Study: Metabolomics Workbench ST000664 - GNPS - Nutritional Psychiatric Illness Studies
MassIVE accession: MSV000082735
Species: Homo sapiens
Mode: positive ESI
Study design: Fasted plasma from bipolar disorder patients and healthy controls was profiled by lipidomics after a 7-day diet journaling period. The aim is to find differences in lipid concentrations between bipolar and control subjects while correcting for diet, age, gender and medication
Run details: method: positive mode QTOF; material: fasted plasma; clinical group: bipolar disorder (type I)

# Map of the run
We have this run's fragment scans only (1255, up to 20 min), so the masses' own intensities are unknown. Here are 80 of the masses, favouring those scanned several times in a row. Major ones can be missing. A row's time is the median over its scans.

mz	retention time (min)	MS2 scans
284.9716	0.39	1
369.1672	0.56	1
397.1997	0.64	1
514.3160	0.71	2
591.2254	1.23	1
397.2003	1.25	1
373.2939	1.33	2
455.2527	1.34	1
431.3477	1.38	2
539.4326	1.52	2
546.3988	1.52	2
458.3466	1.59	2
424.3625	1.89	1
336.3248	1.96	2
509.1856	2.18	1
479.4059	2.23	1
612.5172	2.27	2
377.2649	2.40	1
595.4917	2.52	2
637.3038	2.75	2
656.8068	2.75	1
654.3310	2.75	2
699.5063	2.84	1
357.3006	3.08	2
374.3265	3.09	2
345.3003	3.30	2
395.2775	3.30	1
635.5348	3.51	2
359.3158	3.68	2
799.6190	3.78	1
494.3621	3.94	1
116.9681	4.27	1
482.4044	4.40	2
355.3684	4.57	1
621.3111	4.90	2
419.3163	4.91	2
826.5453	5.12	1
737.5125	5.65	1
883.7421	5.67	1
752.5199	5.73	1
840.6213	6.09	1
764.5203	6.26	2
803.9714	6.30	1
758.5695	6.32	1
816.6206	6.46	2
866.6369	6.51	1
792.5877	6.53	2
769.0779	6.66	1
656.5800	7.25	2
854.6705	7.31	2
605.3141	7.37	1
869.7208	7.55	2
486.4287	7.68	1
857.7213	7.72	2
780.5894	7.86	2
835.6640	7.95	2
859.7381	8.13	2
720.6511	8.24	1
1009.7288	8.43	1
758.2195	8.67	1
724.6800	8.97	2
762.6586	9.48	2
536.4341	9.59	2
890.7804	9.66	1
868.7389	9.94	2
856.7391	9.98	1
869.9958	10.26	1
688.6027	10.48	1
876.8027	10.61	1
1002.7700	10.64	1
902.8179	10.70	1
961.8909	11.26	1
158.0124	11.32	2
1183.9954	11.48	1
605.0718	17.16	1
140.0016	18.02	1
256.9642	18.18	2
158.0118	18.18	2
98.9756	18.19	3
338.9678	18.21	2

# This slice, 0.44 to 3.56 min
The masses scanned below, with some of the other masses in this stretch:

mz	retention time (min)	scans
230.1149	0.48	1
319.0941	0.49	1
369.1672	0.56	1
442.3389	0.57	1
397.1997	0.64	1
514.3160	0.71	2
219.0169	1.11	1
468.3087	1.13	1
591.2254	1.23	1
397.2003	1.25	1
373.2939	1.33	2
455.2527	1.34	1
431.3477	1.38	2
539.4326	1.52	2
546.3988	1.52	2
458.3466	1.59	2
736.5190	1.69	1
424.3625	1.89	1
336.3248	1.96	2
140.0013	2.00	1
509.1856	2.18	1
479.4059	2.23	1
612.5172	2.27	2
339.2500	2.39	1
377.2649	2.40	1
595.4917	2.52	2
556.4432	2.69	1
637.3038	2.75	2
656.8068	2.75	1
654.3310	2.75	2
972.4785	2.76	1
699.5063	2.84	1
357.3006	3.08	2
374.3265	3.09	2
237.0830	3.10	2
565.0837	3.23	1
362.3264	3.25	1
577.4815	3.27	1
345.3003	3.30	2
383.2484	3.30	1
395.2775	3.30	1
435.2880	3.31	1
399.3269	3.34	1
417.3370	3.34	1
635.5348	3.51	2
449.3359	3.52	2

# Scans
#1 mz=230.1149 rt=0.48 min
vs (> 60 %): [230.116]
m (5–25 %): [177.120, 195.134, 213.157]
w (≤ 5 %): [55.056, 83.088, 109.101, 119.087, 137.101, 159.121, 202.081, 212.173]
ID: Best ion formula, uncertain: C9H21KNO3+. Another ion of the same compound would help confirm this.

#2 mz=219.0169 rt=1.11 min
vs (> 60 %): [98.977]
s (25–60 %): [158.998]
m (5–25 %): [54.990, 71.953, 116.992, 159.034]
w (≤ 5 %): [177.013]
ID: Likely metal adduct ion.

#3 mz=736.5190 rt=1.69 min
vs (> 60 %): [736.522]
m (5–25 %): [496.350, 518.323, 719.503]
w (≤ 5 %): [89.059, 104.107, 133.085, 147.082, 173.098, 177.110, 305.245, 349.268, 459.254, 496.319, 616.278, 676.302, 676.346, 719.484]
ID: Fragments with one fitting formula: 104.107 C5H14NO+, 89.059 C4H9O2+.

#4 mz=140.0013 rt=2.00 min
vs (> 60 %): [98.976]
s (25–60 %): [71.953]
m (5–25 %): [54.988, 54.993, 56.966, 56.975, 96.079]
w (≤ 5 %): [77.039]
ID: Likely inorganic or metal-containing ion.

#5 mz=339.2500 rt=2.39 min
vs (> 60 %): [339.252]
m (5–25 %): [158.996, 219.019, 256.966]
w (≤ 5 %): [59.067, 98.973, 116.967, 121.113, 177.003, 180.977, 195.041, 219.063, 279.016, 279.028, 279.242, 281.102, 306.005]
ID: Composition C18H36NaO4+; not identified further. Another ion of the same compound would help confirm this.

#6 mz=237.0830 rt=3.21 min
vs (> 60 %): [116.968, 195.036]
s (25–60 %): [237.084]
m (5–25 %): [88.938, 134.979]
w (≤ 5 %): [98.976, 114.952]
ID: Likely inorganic or metal-containing ion.

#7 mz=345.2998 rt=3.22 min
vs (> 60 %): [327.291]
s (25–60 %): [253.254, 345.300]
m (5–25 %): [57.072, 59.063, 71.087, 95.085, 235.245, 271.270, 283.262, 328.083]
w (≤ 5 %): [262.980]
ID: Tentatively the lipid MG 17:0 (C20H40O4, [M+H]+).
Peak formulas, by exact mass: 345.300 C20H41O4+ precursor; 327.291 C20H39O3+; 283.262 C18H35O2+; 253.254 C17H33O+; 95.085 C7H11+; 71.087 C5H11+

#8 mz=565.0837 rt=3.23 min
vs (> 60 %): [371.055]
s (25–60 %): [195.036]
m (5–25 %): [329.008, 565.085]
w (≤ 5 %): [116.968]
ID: Ranked ion formulas (unconfirmed): C16H27N2O16P2+ 0.13.

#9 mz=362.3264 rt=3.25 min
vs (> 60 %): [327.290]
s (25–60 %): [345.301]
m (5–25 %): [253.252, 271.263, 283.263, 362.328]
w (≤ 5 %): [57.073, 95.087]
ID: Appears at about the same time as scan 7, and the two masses fit one molecule, C20H40O4, as [M+H]+ there and [M+NH4]+ here. Likely the lipid MG 17:0 (C20H40O4, [M+NH4]+).
Peak formulas, by exact mass: 362.328 C20H44NO4+ precursor; 345.301 C20H41O4+; 327.290 C20H39O3+; 283.263 C18H35O2+; 271.263 C17H35O2+; 253.252 C17H33O+; 95.087 C7H11+

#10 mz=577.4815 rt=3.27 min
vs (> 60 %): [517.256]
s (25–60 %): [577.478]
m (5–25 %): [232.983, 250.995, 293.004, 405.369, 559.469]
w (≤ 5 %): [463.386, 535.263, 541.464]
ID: Best ion formula, uncertain: C36H65O5+. A better scan would help confirm this. Some main peaks are unassigned, so the spectrum may be mixed.

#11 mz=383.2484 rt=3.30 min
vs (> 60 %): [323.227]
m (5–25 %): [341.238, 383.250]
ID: Neutral losses: C2H2O to 341.238, C2H4O2 to 323.227.

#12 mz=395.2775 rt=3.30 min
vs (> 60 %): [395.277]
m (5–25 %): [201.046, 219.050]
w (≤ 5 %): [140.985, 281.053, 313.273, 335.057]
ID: Composition C21H40NaO5+; not identified further. Another ion of the same compound would help confirm this.

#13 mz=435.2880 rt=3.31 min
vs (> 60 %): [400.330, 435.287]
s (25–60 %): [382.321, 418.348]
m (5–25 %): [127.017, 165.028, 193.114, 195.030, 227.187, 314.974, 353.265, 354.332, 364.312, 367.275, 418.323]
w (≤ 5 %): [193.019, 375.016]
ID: Best ion formula, uncertain: C22H44O6P+. Another ion of the same compound would help confirm this.

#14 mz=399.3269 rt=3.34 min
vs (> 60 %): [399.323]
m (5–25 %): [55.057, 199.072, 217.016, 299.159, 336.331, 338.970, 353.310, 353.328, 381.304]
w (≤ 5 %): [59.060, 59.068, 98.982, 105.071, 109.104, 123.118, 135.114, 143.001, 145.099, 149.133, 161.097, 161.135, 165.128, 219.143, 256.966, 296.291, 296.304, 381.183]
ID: Fragments with one fitting formula: 149.133 C11H17+, 123.118 C9H15+, 105.071 C8H9+, 59.060 C2H7N2+.

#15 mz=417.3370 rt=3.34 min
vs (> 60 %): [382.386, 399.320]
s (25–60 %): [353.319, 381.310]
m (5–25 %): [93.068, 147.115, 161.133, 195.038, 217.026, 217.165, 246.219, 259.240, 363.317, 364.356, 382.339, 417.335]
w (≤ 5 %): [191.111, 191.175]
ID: Best ion formula, uncertain: C27H45O3+.

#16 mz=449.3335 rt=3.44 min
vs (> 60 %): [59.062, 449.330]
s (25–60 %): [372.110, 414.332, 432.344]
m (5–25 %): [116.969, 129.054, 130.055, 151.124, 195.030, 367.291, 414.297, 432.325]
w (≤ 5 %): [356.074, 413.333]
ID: Neutral losses: H2O + NH3 to 414.297. Fragments with one fitting formula: 151.124 C9H15N2+.

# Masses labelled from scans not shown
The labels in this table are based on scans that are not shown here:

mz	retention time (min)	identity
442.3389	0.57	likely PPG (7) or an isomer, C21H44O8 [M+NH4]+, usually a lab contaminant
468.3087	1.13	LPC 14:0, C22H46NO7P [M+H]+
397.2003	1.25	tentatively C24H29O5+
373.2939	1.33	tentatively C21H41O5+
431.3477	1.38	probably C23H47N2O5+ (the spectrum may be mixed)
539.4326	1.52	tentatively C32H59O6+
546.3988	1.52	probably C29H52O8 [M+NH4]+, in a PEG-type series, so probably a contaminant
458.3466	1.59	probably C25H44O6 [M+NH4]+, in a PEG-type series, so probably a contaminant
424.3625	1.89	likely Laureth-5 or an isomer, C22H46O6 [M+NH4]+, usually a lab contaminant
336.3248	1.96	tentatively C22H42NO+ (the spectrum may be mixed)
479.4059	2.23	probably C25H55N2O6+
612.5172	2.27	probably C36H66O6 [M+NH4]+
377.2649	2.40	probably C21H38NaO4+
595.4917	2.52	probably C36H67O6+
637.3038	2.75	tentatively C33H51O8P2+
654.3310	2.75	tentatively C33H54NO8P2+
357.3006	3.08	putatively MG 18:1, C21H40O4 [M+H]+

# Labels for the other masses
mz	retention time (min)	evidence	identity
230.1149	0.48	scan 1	tentatively C9H21KNO3+
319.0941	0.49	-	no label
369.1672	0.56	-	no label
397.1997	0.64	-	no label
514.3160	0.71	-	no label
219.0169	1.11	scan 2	probably a metal adduct ion
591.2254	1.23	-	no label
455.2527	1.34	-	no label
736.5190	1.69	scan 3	no label
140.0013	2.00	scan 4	probably an inorganic or metal-containing ion
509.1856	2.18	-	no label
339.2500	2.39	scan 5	probably C18H36NaO4+
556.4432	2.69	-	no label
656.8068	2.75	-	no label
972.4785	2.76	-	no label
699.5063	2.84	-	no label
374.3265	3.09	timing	probably [M+NH4]+ of the molecule that gives 357.3006 (putatively MG 18:1)
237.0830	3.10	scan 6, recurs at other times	probably an inorganic or metal-containing ion (perhaps background, or a peak's tail)
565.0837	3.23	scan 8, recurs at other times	no label (perhaps background, or a peak's tail)
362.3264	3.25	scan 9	likely MG 17:0, C20H40O4 [M+NH4]+
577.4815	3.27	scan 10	tentatively C36H65O5+ (the spectrum may be mixed)
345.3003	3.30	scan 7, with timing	probably [M+H]+ of the molecule that gives 362.3264 (likely MG 17:0)
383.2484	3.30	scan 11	no label
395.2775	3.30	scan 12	probably C21H40NaO5+
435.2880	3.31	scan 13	tentatively C22H44O6P+
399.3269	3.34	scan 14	no label
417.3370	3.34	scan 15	tentatively C27H45O3+
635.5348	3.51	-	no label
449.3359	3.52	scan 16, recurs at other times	no label (perhaps background, or a peak's tail)

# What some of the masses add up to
- At 3.08 min, 2 masses probably come from one molecule, putatively MG 18:1 (C21H40O4): 357.3006 [M+H]+ and 374.3265 [M+NH4]+.
- At 3.25 min, 2 masses probably come from one molecule, likely MG 17:0 (C20H40O4): 362.3264 [M+NH4]+ and 345.3003 [M+H]+.